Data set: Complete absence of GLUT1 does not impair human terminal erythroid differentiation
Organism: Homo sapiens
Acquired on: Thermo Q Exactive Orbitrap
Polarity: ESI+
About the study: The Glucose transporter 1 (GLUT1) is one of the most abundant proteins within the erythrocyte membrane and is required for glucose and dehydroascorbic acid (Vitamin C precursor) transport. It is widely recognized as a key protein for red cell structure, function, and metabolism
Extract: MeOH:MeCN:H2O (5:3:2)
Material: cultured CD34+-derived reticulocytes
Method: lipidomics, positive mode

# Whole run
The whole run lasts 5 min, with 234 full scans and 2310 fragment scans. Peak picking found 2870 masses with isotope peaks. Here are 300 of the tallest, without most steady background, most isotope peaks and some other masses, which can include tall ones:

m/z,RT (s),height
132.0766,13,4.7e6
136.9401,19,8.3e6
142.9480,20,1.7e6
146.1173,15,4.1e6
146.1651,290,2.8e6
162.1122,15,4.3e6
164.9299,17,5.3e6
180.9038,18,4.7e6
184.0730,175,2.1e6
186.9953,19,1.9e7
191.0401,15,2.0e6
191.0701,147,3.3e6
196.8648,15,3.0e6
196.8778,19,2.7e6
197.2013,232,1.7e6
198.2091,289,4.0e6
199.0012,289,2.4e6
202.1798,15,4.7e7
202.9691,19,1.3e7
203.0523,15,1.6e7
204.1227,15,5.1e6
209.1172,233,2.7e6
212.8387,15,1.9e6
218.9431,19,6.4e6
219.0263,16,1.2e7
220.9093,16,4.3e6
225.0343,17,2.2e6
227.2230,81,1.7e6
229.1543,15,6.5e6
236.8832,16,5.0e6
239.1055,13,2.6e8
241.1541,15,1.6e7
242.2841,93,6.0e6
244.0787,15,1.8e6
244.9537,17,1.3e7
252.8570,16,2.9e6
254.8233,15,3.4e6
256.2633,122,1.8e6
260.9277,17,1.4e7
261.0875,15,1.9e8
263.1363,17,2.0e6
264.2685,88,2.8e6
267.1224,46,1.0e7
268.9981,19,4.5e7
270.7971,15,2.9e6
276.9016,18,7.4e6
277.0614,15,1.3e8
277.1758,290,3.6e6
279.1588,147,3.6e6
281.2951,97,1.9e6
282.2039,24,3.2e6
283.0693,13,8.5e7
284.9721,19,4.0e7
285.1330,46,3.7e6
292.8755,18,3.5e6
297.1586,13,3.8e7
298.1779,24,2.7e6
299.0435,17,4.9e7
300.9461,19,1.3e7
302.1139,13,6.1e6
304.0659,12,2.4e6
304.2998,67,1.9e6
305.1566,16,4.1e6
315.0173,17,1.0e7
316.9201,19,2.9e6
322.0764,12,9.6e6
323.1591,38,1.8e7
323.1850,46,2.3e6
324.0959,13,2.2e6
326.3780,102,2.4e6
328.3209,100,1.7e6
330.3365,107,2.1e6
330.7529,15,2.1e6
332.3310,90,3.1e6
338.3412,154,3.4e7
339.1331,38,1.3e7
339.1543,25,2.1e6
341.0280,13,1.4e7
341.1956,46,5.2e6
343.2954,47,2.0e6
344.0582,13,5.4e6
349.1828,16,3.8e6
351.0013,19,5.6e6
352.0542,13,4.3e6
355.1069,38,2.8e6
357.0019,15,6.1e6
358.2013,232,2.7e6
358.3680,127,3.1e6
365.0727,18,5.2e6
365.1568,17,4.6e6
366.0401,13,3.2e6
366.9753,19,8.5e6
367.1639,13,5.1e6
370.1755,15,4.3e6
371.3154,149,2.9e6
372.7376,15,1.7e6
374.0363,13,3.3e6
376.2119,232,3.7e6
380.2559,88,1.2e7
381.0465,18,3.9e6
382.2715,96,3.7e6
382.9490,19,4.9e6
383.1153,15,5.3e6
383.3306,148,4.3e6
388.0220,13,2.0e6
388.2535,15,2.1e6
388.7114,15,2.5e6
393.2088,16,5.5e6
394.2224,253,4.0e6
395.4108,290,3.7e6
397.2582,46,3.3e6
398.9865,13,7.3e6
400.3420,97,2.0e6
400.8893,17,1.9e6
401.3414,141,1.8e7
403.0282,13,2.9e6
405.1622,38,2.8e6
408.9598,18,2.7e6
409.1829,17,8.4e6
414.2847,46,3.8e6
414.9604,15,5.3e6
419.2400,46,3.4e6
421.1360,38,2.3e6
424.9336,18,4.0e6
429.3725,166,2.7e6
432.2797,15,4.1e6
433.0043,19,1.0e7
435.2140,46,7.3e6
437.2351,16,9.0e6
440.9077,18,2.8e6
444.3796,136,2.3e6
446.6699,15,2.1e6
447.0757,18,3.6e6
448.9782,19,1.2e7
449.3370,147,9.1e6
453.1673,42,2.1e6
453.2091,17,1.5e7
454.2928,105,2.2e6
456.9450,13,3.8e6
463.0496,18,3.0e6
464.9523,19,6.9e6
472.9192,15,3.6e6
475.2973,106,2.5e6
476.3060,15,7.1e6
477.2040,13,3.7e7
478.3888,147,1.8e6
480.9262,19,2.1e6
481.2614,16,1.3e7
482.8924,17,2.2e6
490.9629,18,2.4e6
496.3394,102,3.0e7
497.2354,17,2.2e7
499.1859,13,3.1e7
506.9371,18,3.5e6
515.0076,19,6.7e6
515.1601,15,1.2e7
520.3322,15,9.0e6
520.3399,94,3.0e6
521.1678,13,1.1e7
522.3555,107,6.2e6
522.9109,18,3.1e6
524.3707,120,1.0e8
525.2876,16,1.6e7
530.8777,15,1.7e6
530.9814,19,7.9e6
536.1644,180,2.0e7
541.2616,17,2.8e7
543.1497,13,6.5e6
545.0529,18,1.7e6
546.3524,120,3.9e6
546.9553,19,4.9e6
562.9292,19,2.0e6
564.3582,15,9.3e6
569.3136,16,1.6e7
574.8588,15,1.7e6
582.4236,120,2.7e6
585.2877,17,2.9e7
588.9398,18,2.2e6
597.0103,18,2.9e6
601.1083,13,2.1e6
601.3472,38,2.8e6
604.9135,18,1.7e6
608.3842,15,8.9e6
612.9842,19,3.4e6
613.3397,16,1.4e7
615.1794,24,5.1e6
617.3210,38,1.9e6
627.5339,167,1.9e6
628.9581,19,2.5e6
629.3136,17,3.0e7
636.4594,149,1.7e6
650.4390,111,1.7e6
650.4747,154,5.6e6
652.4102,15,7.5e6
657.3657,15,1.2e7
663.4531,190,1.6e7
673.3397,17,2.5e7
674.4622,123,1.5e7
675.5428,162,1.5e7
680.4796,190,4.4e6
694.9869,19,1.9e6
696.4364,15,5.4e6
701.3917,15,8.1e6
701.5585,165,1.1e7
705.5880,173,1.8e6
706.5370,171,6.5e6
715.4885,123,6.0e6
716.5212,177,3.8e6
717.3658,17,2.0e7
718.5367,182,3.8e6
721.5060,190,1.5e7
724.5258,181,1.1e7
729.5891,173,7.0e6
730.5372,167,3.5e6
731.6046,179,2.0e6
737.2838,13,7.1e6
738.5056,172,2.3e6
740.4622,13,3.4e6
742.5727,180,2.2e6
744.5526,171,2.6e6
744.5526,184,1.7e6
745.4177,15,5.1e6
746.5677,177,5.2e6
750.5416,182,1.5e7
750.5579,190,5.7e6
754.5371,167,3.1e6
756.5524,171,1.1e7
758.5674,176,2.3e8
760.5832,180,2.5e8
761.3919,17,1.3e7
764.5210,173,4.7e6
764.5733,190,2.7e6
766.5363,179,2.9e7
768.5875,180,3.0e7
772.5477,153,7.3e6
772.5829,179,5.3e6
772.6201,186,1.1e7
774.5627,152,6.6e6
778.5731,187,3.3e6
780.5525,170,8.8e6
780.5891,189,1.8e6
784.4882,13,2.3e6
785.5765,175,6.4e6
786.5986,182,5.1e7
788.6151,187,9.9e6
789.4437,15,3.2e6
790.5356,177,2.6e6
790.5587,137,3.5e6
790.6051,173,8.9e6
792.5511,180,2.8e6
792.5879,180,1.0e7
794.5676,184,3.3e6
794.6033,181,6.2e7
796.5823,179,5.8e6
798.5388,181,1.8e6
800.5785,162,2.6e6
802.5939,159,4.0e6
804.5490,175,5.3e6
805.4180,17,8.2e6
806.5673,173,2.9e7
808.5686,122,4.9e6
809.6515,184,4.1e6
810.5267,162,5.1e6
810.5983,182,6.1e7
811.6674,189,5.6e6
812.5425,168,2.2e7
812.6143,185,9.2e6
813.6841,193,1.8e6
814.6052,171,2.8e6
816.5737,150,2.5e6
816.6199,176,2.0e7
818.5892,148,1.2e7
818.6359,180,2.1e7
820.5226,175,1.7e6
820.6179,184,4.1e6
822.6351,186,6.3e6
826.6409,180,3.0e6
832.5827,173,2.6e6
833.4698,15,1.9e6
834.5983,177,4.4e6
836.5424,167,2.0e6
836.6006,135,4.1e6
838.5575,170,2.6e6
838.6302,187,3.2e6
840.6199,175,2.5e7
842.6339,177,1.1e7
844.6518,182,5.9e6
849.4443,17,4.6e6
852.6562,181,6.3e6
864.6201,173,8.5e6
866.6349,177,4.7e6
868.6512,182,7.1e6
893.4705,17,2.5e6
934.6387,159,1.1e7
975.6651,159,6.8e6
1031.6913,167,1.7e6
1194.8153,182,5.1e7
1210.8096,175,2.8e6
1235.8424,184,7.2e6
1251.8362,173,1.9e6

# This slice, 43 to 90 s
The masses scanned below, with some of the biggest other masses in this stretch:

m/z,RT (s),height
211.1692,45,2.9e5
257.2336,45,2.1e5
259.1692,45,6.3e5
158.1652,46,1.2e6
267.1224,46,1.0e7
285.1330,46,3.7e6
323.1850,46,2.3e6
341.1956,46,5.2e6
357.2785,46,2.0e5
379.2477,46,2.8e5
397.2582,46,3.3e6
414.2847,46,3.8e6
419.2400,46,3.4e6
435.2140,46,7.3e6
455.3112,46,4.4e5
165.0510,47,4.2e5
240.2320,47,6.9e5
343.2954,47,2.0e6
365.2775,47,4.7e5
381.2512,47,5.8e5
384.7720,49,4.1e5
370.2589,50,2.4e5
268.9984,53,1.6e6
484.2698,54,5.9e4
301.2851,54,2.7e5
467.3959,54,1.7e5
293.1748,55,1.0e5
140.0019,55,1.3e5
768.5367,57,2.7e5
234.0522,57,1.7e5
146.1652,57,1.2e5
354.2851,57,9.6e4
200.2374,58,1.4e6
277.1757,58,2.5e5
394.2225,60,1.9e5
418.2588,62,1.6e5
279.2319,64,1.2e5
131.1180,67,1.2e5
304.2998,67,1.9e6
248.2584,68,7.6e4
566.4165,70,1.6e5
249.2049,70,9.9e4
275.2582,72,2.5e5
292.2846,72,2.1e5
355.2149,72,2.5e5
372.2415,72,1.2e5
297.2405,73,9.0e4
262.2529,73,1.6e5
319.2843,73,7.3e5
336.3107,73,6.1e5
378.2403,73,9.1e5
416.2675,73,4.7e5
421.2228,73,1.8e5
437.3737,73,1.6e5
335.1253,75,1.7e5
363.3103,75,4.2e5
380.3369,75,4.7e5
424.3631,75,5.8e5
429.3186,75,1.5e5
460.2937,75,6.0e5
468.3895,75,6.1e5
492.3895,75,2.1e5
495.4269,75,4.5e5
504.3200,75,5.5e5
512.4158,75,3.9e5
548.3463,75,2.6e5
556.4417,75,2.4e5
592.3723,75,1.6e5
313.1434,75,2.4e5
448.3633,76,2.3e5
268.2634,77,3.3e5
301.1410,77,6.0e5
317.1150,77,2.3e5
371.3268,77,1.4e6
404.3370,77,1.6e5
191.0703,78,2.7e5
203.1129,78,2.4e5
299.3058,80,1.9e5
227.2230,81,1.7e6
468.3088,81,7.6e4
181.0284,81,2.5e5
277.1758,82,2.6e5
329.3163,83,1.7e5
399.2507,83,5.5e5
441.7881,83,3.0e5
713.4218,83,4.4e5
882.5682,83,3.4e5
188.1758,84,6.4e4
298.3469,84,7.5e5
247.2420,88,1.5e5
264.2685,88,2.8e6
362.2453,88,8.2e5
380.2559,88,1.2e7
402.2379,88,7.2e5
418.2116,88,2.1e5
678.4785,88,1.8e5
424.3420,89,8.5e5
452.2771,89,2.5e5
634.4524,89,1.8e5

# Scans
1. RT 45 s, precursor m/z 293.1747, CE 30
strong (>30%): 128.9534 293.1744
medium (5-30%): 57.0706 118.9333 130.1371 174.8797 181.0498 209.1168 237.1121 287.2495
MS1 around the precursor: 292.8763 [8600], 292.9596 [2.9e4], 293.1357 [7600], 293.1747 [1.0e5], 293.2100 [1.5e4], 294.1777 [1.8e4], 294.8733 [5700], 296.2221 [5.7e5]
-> Best ion formula, uncertain: C17H25O4+.

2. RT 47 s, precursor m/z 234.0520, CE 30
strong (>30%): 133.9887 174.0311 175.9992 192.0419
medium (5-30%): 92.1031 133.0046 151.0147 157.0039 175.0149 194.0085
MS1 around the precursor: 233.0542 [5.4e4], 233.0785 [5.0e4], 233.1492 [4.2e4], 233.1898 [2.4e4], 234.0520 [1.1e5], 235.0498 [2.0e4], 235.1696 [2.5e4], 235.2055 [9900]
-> Losses from the precursor: C2H2O to 192.0419, C2H4O2 to 174.0311. No formula scored well. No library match.

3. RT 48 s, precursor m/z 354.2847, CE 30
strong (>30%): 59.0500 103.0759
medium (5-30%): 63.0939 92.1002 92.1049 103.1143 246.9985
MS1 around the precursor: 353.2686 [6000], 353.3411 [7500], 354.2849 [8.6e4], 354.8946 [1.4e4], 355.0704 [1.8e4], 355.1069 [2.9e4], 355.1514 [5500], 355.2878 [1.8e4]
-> C17H40NO6+; most likely C17H36O6 as [M+NH4]+. No structure assigned. Likely class: Organooxygen compounds. A better scan would help confirm this.
Peak formulas, by exact mass: 59.0500 C3H7O+ | 103.0759 C5H11O2+
Candidates for C17H36O6 [M+NH4]+, with the chance of each: CCCCOCCOCCOCOCCOCCOCCCC, p=38% | other, p=62%

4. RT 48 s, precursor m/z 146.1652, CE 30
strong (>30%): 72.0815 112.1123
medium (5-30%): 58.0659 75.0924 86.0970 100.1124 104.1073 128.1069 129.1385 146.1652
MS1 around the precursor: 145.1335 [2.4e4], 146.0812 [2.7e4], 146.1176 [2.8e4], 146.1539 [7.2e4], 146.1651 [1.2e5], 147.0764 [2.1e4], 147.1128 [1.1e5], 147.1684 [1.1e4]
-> [M+H]+ of C7H19N3; best candidate, uncertain: spermidine, NCCCCNCCCN. Likely class: Organonitrogen compounds. The spectrum may be mixed.
Peak formulas, by exact mass: 58.0659 C3H8N+ | 72.0815 C4H10N+ | 75.0924 C3H11N2+ | 86.0970 C5H12N+ | 100.1124 C6H14N+ | 129.1385 C7H17N2+ | 146.1652 C7H20N3+ precursor
Candidates for C7H19N3 [M+H]+, with the chance of each: spermidine, NCCCCNCCCN, p=59% | other, p=41%

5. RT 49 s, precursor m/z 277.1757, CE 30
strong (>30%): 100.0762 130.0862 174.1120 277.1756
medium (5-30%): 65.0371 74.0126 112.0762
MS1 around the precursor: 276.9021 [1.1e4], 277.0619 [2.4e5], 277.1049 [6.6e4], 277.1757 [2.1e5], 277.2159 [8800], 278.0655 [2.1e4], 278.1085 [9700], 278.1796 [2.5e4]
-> Best ion formula, uncertain: C12H25N2O5+. The spectrum may be mixed.
Peak formulas, by exact mass: 100.0762 C5H10NO+ | 112.0762 C6H10NO+ | 130.0862 C6H12NO2+ | 277.1756 C12H25N2O5+ precursor

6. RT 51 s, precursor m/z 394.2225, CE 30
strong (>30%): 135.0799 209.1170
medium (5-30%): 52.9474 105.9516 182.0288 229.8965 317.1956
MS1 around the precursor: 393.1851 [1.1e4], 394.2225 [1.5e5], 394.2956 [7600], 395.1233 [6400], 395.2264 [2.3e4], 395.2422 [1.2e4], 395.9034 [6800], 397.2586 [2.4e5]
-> Likely Bisphenol A bis(2,3-dihydroxypropyl) ether, CC(C)(c1ccc(OCC(O)CO)cc1)c1ccc(OCC(O)CO)cc1 (C21H28O6, [M+NH4]+). Likely class: Benzene and substituted derivatives.
Peak formulas, by exact mass: 209.1170 C12H17O3+ from *C(C)(C)c1ccc(OCC(O)CO)cc1
Candidates for C21H28O6 [M+NH4]+, with the chance of each: Bisphenol A bis(2,3-dihydroxypropyl) ether, CC(C)(c1ccc(OCC(O)CO)cc1)c1ccc(OCC(O)CO)cc1, p=84% | other, p=16%

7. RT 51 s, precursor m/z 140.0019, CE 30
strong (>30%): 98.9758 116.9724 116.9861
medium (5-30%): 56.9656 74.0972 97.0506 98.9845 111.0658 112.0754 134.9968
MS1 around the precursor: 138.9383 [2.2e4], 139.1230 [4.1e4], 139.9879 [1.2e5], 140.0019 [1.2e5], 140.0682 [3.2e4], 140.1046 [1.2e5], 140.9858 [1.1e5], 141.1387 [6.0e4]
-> Reads as inorganic or metal-containing ion. A better scan would help confirm this. The spectrum may be mixed.

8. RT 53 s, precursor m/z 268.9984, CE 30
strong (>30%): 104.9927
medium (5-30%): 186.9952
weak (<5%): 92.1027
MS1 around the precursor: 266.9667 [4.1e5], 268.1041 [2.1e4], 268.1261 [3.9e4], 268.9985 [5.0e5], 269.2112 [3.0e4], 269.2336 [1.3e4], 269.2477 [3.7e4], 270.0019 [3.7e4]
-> Likely salt cluster ion: C6H9O6Na4+.

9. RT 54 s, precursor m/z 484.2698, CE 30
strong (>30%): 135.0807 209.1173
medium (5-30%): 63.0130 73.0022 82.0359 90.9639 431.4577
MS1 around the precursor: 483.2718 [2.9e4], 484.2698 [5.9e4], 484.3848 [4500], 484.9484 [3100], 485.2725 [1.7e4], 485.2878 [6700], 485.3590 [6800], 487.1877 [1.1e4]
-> Ranked ion formulas (unconfirmed): C28H38NO6+ 0.29. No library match.

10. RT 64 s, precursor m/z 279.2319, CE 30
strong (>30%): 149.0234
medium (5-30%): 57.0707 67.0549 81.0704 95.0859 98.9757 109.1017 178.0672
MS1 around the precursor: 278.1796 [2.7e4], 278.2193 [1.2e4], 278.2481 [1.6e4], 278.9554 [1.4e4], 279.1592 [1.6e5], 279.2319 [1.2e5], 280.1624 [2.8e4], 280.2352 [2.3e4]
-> The ion is C18H31O2+. Some main peaks are unassigned, so the spectrum may be mixed. The spectrum may be mixed.

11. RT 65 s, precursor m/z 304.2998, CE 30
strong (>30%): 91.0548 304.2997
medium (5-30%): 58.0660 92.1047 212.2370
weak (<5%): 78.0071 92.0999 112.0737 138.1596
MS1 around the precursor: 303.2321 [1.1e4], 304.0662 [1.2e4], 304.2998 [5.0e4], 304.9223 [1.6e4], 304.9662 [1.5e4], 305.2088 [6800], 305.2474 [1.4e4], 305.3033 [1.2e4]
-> Benzododecinium, CCCCCCCCCCCC[N+](C)(C)Cc1ccccc1 or a close isomer (C21H38N, [M]+). Likely class: Benzene and substituted derivatives.
Peak formulas, by exact mass: 58.0660 C3H8N+ | 91.0548 C7H7+ | 304.2997 C21H38N+ precursor

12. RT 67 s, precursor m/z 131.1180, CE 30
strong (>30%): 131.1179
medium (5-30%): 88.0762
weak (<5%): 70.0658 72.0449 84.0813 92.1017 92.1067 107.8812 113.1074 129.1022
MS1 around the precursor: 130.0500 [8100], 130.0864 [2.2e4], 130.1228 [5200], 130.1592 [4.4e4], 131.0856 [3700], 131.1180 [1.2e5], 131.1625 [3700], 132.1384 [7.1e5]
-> The ion is C6H15N2O+. Likely class: Diazinanes. Possibly formed in the source.
Peak formulas, by exact mass: 70.0658 C4H8N+ | 72.0449 C3H6NO+ | 84.0813 C5H10N+ | 88.0762 C4H10NO+ | 113.1074 C6H13N2+ | 131.1179 C6H15N2O+ precursor

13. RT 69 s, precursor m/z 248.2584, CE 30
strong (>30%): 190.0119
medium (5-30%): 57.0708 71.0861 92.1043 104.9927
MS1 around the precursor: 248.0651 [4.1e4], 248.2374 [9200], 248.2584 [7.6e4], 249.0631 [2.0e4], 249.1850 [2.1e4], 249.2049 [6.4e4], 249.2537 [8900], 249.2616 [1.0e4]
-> Best ion formula, uncertain: C14H34NO2+. Some main peaks are unassigned, so the spectrum may be mixed.

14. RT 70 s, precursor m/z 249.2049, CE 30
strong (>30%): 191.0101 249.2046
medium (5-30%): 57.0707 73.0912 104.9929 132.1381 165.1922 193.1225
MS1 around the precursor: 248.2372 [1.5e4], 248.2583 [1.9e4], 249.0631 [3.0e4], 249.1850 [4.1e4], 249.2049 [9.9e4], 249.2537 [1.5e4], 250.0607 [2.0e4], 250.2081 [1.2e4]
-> The ion is C12H26N4Na+. Another ion of the same compound would help confirm this. The spectrum may be mixed.

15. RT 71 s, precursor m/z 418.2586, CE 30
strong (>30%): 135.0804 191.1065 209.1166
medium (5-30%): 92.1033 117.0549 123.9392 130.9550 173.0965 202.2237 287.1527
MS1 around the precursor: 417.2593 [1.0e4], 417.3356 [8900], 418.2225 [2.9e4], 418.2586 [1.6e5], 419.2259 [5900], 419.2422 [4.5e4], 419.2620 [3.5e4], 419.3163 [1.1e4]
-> C24H36NO5+; most likely C24H32O5 as [M+NH4]+. No structure assigned. Likely class: Benzene and substituted derivatives.
Peak formulas, by exact mass: 117.0549 C5H9O3+ | 135.0804 C9H11O+ | 173.0965 C12H13O+ | 191.1065 C12H15O2+
Candidates for C24H32O5 [M+NH4]+, with the chance of each: CCCOCC(O)COc1ccc(C(C)(C)c2ccc(OCC3CO3)cc2)cc1, p=27% | CC(C)OCC(O)COc1ccc(C(C)(C)c2ccc(OCC3CO3)cc2)cc1 (in silico), p=16% | other, p=57%

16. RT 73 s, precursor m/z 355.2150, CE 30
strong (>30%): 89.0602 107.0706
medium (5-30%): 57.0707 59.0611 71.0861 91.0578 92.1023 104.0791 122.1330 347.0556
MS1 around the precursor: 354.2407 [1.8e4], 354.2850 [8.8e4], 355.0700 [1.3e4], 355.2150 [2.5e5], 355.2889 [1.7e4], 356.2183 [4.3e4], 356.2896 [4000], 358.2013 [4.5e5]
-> Tentatively 2-(2-dodecoxyethoxy)ethyl hydrogen sulfate, CCCCCCCCCCCCOCCOCCOS(=O)(=O)O or a related isomer (C16H34O6S, [M+H]+). Likely class: Organic sulfuric acids and derivatives.
Peak formulas, by exact mass: 57.0707 C4H9+ | 71.0861 C5H11+ | 89.0602 C4H9O2+ | 91.0578 C4H11S+ | 107.0706 C4H11O3+

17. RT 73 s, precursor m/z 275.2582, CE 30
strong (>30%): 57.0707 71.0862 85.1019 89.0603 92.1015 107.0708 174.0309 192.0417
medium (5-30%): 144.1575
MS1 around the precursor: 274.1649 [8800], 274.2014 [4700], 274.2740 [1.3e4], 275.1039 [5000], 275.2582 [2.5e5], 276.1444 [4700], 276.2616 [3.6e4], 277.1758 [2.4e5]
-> Likely 2-(2-dodecoxyethoxy)ethanol, CCCCCCCCCCCCOCCOCCO or a close isomer (C16H34O3, [M+H]+). Likely class: Organooxygen compounds.
Peak formulas, by exact mass: 57.0707 C4H9+ | 71.0862 C5H11+ | 85.1019 C6H13+ | 107.0708 C4H11O3+

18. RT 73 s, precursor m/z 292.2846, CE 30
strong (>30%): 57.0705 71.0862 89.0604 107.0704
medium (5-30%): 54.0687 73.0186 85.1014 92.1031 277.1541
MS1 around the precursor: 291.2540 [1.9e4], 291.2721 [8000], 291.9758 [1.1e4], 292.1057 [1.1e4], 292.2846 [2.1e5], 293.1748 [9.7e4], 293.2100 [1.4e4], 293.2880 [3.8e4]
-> Appears at about the same time as scan 17, and the two masses fit one molecule, C16H34O3, as [M+H]+ there and [M+NH4]+ here. Likely 2-(2-dodecoxyethoxy)ethanol, CCCCCCCCCCCCOCCOCCO or a close isomer (C16H34O3, [M+NH4]+). Likely class: Organooxygen compounds.
Peak formulas, by exact mass: 57.0705 C4H9+ | 71.0862 C5H11+ | 85.1014 C6H13+ | 107.0704 C4H11O3+

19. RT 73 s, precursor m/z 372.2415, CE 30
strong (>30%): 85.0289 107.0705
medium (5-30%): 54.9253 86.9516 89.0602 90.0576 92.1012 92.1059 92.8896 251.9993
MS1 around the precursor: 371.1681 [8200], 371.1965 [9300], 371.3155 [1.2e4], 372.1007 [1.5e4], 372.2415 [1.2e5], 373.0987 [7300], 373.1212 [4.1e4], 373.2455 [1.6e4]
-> Comes out with scan 16, and together they fit one molecule, C16H34O6S, as [M+H]+ there and [M+NH4]+ here. Tentatively 2-(2-dodecoxyethoxy)ethyl hydrogen sulfate, CCCCCCCCCCCCOCCOCCOS(=O)(=O)O or a related isomer (C16H34O6S, [M+NH4]+). A better scan would help confirm this.
Peak formulas, by exact mass: 85.0289 C4H5O2+ | 89.0602 C4H9O2+ | 107.0705 C4H11O3+

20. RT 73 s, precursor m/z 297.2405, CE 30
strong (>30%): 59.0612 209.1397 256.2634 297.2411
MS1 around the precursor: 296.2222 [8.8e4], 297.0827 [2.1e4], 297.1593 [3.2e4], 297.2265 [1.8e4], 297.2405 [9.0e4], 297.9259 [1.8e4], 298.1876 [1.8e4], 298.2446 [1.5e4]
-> The ion is C16H34NaO3+. Another ion of the same compound would help confirm this. Some main peaks are unassigned, so the spectrum may be mixed. The spectrum may be mixed.

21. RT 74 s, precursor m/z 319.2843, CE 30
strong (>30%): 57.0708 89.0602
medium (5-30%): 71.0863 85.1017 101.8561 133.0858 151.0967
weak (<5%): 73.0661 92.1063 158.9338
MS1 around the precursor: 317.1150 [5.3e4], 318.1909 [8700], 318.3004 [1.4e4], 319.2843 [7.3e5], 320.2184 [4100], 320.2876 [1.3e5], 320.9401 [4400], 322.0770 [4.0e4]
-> Neutral formula C18H38O4 ([M+H]+); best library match Triethylene Glycol Monododecyl Ether, SMILES CCCCCCCCCCCCOCCOCCOCCO. Chain, branch and double-bond positions are not determined.
Peak formulas, by exact mass: 57.0708 C4H9+ | 71.0863 C5H11+ | 85.1017 C6H13+ | 151.0967 C6H15O4+

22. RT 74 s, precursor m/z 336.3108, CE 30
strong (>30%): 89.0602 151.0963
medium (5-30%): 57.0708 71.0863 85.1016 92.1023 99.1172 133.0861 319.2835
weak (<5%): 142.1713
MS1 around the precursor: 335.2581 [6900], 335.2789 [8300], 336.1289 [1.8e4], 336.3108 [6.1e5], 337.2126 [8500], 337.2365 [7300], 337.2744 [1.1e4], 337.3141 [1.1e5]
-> Elutes with scan 21, and together they fit one molecule, C18H38O4, as [M+H]+ there and [M+NH4]+ here. Tentatively Triethylene Glycol Monododecyl Ether, CCCCCCCCCCCCOCCOCCOCCO or a related isomer (C18H38O4, [M+NH4]+). Likely class: Organooxygen compounds.
Peak formulas, by exact mass: 57.0708 C4H9+ | 71.0863 C5H11+ | 85.1016 C6H13+ | 99.1172 C7H15+ | 151.0963 C6H15O4+

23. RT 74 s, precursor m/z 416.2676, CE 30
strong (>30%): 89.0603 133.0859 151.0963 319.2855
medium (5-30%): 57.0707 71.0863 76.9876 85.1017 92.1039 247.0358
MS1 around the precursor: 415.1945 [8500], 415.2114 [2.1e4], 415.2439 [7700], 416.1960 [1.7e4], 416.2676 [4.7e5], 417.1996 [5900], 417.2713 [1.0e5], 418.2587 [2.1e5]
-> Tentatively 2-[2-(2-dodecoxyethoxy)ethoxy]ethyl hydrogen sulfate, CCCCCCCCCCCCOCCOCCOCCOS(=O)(=O)O or a related isomer (C18H38O7S, [M+NH4]+). Likely class: Organic sulfuric acids and derivatives.
Peak formulas, by exact mass: 57.0707 C4H9+ | 71.0863 C5H11+ | 85.1017 C6H13+ | 89.0603 C4H9O2+ | 133.0859 C6H13O3+ | 151.0963 C6H15O4+ | 319.2855 C18H39O4+

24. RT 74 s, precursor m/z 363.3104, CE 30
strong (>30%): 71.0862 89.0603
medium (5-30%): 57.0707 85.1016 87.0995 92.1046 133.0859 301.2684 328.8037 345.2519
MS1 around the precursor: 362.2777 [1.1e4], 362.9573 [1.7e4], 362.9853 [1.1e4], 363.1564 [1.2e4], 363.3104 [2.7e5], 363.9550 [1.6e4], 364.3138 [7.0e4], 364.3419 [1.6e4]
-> Likely 3,6,9,12-Tetraoxatetracosan-1-ol, CCCCCCCCCCCCOCCOCCOCCOCCO or a close isomer (C20H42O5, [M+H]+). Likely class: Organooxygen compounds.
Peak formulas, by exact mass: 57.0707 C4H9+ | 71.0862 C5H11+ | 85.1016 C6H13+

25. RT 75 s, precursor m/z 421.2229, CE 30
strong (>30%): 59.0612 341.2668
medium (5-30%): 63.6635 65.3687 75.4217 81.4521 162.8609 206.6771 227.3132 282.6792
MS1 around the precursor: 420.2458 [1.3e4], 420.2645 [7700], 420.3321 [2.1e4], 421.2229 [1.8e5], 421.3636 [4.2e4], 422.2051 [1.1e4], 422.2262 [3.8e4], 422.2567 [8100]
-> Elutes with scan 23, and the two masses fit one molecule, C18H38O7S, as [M+NH4]+ there and [M+Na]+ here. Tentatively 2-[2-(2-dodecoxyethoxy)ethoxy]ethyl hydrogen sulfate, CCCCCCCCCCCCOCCOCCOCCOS(=O)(=O)O or a related isomer (C18H38O7S, [M+Na]+). Likely class: Organic sulfuric acids and derivatives. Another ion of the same compound would help confirm this.
Peak formulas, by exact mass: 341.2668 C18H38NaO4+

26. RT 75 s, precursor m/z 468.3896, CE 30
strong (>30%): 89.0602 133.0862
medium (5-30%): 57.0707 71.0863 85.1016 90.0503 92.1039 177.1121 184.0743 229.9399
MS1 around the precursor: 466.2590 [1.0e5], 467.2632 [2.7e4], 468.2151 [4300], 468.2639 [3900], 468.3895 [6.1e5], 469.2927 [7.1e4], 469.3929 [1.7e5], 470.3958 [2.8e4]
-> Tentatively Hexaethylene glycol monododecyl ether, CCCCCCCCCCCCOCCOCCOCCOCCOCCOCCO or a related isomer (C24H50O7, [M+NH4]+). Likely class: Organooxygen compounds.
Peak formulas, by exact mass: 57.0707 C4H9+ | 71.0863 C5H11+ | 85.1016 C6H13+
Candidates for C24H50O7 [M+NH4]+, with the chance of each: Hexaethylene glycol monododecyl ether, CCCCCCCCCCCCOCCOCCOCCOCCOCCOCCO, p=33% | other, p=67%

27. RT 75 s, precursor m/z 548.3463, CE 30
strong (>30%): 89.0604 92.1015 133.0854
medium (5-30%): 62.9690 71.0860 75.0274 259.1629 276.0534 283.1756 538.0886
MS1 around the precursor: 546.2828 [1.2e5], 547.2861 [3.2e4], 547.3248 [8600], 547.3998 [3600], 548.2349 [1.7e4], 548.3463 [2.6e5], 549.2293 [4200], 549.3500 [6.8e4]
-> No formula scored well. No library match.

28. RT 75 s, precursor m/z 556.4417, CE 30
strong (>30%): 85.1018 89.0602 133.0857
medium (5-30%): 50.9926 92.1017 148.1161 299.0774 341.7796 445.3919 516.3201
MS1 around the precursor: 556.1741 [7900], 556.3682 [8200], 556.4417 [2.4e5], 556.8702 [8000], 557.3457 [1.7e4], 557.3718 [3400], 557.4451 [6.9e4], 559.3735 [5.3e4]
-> C28H62NO9+; most likely C28H58O9 as [M+NH4]+. No structure assigned. Likely class: Organooxygen compounds.
Peak formulas, by exact mass: 85.1018 C6H13+ | 89.0602 C4H9O2+ | 133.0857 C6H13O3+ | 445.3919 C26H53O5+
Candidates for C28H58O9 [M+NH4]+, with the chance of each: Octaethylene glycol monododecyl ether, CCCCCCCCCCCCOCCOCCOCCOCCOCCOCCOCCOCCO, p=49% | CCCCCCOCCOCCOCCOCCOCCOCCOCCOCCOCCCCCC, p=14% | CCCCCCCOCCOCCOCCOCCOCCOCCOCCOCCOCCCCC, p=5% | other, p=32%

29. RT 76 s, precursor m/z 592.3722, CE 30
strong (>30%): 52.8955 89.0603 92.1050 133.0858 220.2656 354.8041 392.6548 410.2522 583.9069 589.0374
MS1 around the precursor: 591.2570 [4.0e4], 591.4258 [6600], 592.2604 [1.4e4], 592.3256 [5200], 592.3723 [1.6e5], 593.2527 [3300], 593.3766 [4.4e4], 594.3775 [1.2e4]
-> Likely CCCCCCCCCCCCOCCOCCOCCOCCOCCOCCOCCOS(=O)(=O)O or a close isomer (C26H54O11S, [M+NH4]+). Some main peaks are unassigned, so the spectrum may be mixed.

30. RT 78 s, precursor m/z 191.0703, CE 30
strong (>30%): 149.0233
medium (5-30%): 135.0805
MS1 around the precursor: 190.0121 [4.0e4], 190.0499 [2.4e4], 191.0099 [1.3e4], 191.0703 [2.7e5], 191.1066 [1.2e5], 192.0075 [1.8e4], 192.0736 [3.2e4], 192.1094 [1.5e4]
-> The ion is C11H11O3+.
Peak formulas, by exact mass: 135.0805 C9H11O+ | 149.0233 C8H5O3+

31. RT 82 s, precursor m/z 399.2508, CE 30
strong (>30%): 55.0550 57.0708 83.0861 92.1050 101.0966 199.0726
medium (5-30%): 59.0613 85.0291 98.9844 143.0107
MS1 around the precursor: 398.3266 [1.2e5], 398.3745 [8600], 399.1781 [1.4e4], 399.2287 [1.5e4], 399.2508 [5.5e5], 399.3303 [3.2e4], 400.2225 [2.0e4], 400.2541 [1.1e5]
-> Tri(butoxyethyl)phosphate, CCCCOCCOP(=O)(OCCOCCCC)OCCOCCCC; C18H39O7P, [M+H]+. No standard was run. Likely class: Organic phosphoric acids and derivatives.
Peak formulas, by exact mass: 55.0550 C4H7+ | 57.0708 C4H9+ from *CCCC | 83.0861 C6H11+ | 85.0291 C4H5O2+ | 98.9844 H4O4P+ | 101.0966 C6H13O+ from *CCOCCCC | 143.0107 C2H8O5P+
Candidates for C18H39O7P [M+H]+, with the chance of each: Tri(butoxyethyl)phosphate, CCCCOCCOP(=O)(OCCOCCCC)OCCOCCCC, p=92% | other, p=8%

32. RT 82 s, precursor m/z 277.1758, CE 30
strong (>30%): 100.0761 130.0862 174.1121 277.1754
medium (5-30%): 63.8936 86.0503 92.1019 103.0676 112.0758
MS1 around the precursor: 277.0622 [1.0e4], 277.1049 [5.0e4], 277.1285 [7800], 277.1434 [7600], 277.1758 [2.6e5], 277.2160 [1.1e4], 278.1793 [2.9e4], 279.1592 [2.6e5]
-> Best ion formula, uncertain: C12H25N2O5+. The call may need more than this one scan.
Peak formulas, by exact mass: 100.0761 C5H10NO+ | 112.0758 C6H10NO+ | 130.0862 C6H12NO2+ | 174.1121 C8H16NO3+ | 277.1754 C12H25N2O5+ precursor

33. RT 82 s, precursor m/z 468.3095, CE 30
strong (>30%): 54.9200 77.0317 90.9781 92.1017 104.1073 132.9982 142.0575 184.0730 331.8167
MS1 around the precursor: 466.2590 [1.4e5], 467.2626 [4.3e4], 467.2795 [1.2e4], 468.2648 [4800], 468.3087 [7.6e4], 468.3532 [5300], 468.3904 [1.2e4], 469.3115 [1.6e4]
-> Level 3: LPC 14:0 | C22H46NO7P | [M+H]+. The spectrum gives chain length, not branching or attachment site.
Peak formulas, by exact mass: 104.1073 C5H14NO+ | 184.0730 C5H15NO4P+

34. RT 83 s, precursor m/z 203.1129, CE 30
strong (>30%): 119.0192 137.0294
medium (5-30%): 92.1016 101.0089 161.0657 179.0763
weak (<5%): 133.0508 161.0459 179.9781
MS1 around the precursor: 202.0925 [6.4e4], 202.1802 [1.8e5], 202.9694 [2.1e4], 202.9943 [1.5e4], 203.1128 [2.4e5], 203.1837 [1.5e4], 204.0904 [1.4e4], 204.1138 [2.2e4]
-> Likely magnesium adduct ion: MgC8H19O4+.

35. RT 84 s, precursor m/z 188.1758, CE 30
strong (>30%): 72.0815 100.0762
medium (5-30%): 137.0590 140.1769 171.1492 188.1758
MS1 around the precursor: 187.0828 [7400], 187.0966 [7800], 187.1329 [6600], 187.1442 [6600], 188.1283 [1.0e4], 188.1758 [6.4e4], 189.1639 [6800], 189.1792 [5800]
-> Likely N1-Acetylspermidine, CC(=O)NCCCNCCCCN (C9H21N3O, [M+H]+). Likely class: Carboximidic acids and derivatives.
Peak formulas, by exact mass: 72.0815 C4H10N+ from *CCCCN | 100.0762 C5H10NO+ from *CCCNC(C)=O | 171.1492 C9H19N2O+ | 188.1758 C9H22N3O+ precursor
Candidates for C9H21N3O [M+H]+, with the chance of each: N1-Acetylspermidine, CC(=O)NCCCNCCCCN, p=71% | other, p=29%

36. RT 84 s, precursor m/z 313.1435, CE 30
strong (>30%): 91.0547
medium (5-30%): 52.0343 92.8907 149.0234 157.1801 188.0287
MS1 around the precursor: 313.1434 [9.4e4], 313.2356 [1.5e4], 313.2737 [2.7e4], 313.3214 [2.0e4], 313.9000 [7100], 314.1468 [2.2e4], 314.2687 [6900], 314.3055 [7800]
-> Tentatively Benzyl butyl phthalate, CCCCOC(=O)c1ccccc1C(=O)OCc1ccccc1 or a related isomer (C19H20O4, [M+H]+). Likely class: Benzene and substituted derivatives.
Peak formulas, by exact mass: 91.0547 C7H7+ | 149.0234 C8H5O3+

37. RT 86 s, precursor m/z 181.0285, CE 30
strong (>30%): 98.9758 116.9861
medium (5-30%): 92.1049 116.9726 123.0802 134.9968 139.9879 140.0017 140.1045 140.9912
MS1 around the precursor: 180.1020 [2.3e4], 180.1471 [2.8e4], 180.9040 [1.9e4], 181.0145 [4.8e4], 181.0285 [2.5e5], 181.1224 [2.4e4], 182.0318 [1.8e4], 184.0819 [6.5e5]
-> Reads as inorganic or metal-containing ion.

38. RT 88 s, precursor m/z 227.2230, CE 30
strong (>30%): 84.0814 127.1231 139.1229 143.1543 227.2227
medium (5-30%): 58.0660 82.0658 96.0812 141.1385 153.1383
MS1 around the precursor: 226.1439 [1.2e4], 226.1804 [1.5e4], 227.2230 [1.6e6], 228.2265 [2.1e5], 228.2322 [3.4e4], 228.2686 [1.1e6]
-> C12H27N4+; most likely C12H26N4 as [M+H]+. No structure assigned.
Peak formulas, by exact mass: 58.0660 C3H8N+ | 82.0658 C5H8N+ | 84.0814 C5H10N+ | 96.0812 C6H10N+ | 127.1231 C7H15N2+ | 139.1229 C8H15N2+ | 141.1385 C8H17N2+ | 143.1543 C8H19N2+ | 153.1383 C9H17N2+ | 227.2227 C12H27N4+ precursor
Candidates for C12H26N4 [M+H]+, with the chance of each: 1,5,9,13-tetrazacyclohexadec-13-ene, C1=NCCCNCCCNCCCNCC1, p=28% | 2-[4-(1,3-diazinan-2-yl)butyl]-1,3-diazinane, C1CNC(CCCCC2NCCCN2)NC1, p=6% | 1,4,8,11-tetrazabicyclo[6.6.2]hexadecane, C1CNCCN2CCCNCCN(C1)CC2, p=5% | 1-[4-(1,3-diazinan-2-yl)butyl]-1,3-diazinane, C1CNC(CCCCN2CCCNC2)NC1, p=3% | other, p=58%

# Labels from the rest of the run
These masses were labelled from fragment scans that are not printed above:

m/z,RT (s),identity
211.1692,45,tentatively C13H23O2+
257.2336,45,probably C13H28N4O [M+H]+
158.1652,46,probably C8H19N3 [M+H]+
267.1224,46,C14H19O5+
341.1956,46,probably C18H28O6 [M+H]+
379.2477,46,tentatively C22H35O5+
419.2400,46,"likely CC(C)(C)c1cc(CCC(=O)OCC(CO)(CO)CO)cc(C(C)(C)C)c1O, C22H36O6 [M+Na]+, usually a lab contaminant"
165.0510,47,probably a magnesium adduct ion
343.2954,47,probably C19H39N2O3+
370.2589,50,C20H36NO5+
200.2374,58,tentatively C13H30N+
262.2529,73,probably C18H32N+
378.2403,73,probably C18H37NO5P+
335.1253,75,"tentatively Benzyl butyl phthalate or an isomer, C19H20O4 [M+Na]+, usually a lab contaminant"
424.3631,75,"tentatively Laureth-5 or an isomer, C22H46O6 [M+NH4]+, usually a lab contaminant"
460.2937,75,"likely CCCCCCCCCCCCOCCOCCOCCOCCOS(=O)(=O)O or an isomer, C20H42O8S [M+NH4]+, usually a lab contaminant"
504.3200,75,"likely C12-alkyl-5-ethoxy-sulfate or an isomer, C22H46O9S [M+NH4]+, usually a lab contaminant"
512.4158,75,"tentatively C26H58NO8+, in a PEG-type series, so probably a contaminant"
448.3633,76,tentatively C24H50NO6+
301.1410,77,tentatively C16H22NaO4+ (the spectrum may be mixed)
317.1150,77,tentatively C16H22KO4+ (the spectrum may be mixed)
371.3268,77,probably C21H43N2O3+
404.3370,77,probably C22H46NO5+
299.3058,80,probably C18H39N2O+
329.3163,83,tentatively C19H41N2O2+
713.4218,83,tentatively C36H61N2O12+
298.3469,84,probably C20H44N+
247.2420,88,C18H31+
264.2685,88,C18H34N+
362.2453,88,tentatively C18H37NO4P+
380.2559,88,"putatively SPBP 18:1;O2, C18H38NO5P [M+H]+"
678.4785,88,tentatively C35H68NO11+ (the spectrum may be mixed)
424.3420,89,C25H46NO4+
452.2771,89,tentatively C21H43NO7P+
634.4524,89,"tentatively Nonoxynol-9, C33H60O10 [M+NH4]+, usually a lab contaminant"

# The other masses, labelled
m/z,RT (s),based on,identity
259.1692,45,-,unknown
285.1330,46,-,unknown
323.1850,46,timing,probably [M+H-H2O]+ of the molecule that gives 341.1956 (C18H28O6)
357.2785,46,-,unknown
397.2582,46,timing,"probably [M+H]+ of the molecule that gives 419.2400 (C22H36O6), usually a lab contaminant"
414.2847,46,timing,"probably [M+NH4]+ of the molecule that gives 419.2400 (C22H36O6), usually a lab contaminant"
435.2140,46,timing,"probably [M+K]+ of the molecule that gives 419.2400 (C22H36O6), usually a lab contaminant"
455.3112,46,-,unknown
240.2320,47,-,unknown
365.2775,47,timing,probably [M+Na]+ of the molecule that gives 343.2954 (C19H38N2O3)
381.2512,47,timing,probably [M+K]+ of the molecule that gives 343.2954 (C19H38N2O3)
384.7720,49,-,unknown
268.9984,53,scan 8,probably a salt cluster ion
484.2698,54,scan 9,unknown
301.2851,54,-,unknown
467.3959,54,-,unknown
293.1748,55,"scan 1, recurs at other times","tentatively C17H25O4+ (perhaps background, or a peak's tail)"
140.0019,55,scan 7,probably an inorganic or metal-containing ion
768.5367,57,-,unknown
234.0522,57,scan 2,unknown
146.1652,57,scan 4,"tentatively spermidine, C7H19N3 [M+H]+ (the spectrum may be mixed)"
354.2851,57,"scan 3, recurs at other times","probably C17H36O6 [M+NH4]+ (perhaps background, or a peak's tail)"
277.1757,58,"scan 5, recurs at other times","tentatively C12H25N2O5+ (the spectrum may be mixed) (perhaps background, or a peak's tail)"
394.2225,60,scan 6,"likely Bisphenol A bis(2,3-dihydroxypropyl) ether, C21H28O6 [M+NH4]+, usually a lab contaminant"
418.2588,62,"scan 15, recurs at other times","probably C24H32O5 [M+NH4]+ (perhaps background, or a peak's tail)"
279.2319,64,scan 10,probably C18H31O2+ (the spectrum may be mixed)
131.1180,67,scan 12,C6H15N2O+
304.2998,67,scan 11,"Benzododecinium or an isomer, C21H38N [M]+, usually a lab contaminant"
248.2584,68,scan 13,tentatively C14H34NO2+ (the spectrum may be mixed)
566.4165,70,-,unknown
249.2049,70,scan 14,probably C12H26N4Na+ (the spectrum may be mixed)
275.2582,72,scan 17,"likely 2-(2-dodecoxyethoxy)ethanol or an isomer, C16H34O3 [M+H]+, usually a lab contaminant"
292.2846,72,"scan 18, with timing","probably [M+NH4]+ of the molecule that gives 275.2582 (likely 2-(2-dodecoxyethoxy)ethanol or an isomer), usually a lab contaminant"
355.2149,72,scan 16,"tentatively 2-(2-dodecoxyethoxy)ethyl hydrogen sulfate or an isomer, C16H34O6S [M+H]+, usually a lab contaminant"
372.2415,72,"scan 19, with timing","probably [M+NH4]+ of the molecule that gives 355.2149 (tentatively 2-(2-dodecoxyethoxy)ethyl hydrogen sulfate or an isomer), usually a lab contaminant"
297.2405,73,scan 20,probably C16H34NaO3+ (the spectrum may be mixed)
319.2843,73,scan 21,"putatively Triethylene Glycol Monododecyl Ether or an isomer, C18H38O4 [M+H]+, usually a lab contaminant"
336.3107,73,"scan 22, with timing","probably [M+NH4]+ of the molecule that gives 319.2843 (putatively Triethylene Glycol Monododecyl Ether or an isomer), usually a lab contaminant"
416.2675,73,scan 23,"tentatively 2-[2-(2-dodecoxyethoxy)ethoxy]ethyl hydrogen sulfate or an isomer, C18H38O7S [M+NH4]+, usually a lab contaminant"
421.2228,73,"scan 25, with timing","probably [M+Na]+ of the molecule that gives 416.2675 (C18H38O7S), usually a lab contaminant"
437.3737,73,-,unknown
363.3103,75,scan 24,"likely 3,6,9,12-Tetraoxatetracosan-1-ol or an isomer, C20H42O5 [M+H]+, usually a lab contaminant"
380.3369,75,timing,"probably [M+NH4]+ of the molecule that gives 363.3103 (likely 3,6,9,12-Tetraoxatetracosan-1-ol or an isomer), usually a lab contaminant"
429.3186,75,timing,"probably [M+Na]+ of the molecule that gives 424.3631 (tentatively Laureth-5 or an isomer), usually a lab contaminant"
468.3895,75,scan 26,"tentatively Hexaethylene glycol monododecyl ether or an isomer, C24H50O7 [M+NH4]+, usually a lab contaminant"
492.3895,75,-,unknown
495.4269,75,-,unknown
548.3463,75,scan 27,unknown
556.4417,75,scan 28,"probably C28H58O9 [M+NH4]+, in a PEG-type series, so probably a contaminant"
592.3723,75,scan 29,"likely CCCCCCCCCCCCOCCOCCOCCOCCOCCOCCOCCOS(=O)(=O)O or an isomer, C26H54O11S [M+NH4]+ (the spectrum may be mixed), usually a lab contaminant"
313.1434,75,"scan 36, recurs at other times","tentatively Benzyl butyl phthalate or an isomer, C19H20O4 [M+H]+, usually a lab contaminant (perhaps background, or a peak's tail)"
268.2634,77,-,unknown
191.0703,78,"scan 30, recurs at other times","C11H11O3+ (perhaps background, or a peak's tail)"
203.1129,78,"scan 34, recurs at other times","probably a magnesium adduct ion (perhaps background, or a peak's tail)"
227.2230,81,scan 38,probably C12H26N4 [M+H]+
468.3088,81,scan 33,"LPC 14:0, C22H46NO7P [M+H]+"
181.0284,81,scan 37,probably an inorganic or metal-containing ion
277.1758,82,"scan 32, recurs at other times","tentatively C12H25N2O5+ (perhaps background, or a peak's tail)"
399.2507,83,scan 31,"Tri(butoxyethyl)phosphate, C18H39O7P [M+H]+, usually a lab contaminant"
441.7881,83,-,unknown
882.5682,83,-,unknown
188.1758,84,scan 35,"likely N1-Acetylspermidine, C9H21N3O [M+H]+"
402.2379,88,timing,probably [M+Na]+ of the molecule that gives 380.2559 (putatively SPBP 18:1;O2)
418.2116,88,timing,probably [M+K]+ of the molecule that gives 380.2559 (putatively SPBP 18:1;O2)

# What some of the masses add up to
- At 46 s, 4 masses probably come from one molecule, likely CC(C)(C)c1cc(CCC(=O)OCC(CO)(CO)CO)cc(C(C)(C)C)c1O (C22H36O6), usually a lab contaminant: 419.2400 [M+Na]+, 397.2582 [M+H]+, 414.2847 [M+NH4]+ and 435.2140 [M+K]+.
- At 46 s, 2 masses probably come from one molecule, C18H28O6: 341.1956 [M+H]+ and 323.1850 [M+H-H2O]+.
- At 47 s, 3 masses probably come from one molecule, C19H38N2O3: 343.2954 [M+H]+, 365.2775 [M+Na]+ and 381.2512 [M+K]+.
- At 72 s, 2 masses probably come from one molecule, likely 2-(2-dodecoxyethoxy)ethanol or an isomer (C16H34O3), usually a lab contaminant: 275.2582 [M+H]+ and 292.2846 [M+NH4]+.
- At 72 s, 2 masses probably come from one molecule, tentatively 2-(2-dodecoxyethoxy)ethyl hydrogen sulfate or an isomer (C16H34O6S), usually a lab contaminant: 355.2149 [M+H]+ and 372.2415 [M+NH4]+.
- At 73 s, 2 masses probably come from one molecule, putatively Triethylene Glycol Monododecyl Ether or an isomer (C18H38O4), usually a lab contaminant: 319.2843 [M+H]+ and 336.3107 [M+NH4]+.
- At 73 s, 2 masses probably come from one molecule, tentatively 2-[2-(2-dodecoxyethoxy)ethoxy]ethyl hydrogen sulfate or an isomer (C18H38O7S), usually a lab contaminant: 416.2675 [M+NH4]+ and 421.2228 [M+Na]+.
- At 75 s, 2 masses probably come from one molecule, likely 3,6,9,12-Tetraoxatetracosan-1-ol or an isomer (C20H42O5), usually a lab contaminant: 363.3103 [M+H]+ and 380.3369 [M+NH4]+.
- At 75 s, 2 masses probably come from one molecule, tentatively Laureth-5 or an isomer (C22H46O6), usually a lab contaminant: 424.3631 [M+NH4]+ and 429.3186 [M+Na]+.
- At 88 s, 3 masses probably come from one molecule, putatively SPBP 18:1;O2 (C18H38NO5P): 380.2559 [M+H]+, 402.2379 [M+Na]+ and 418.2116 [M+K]+.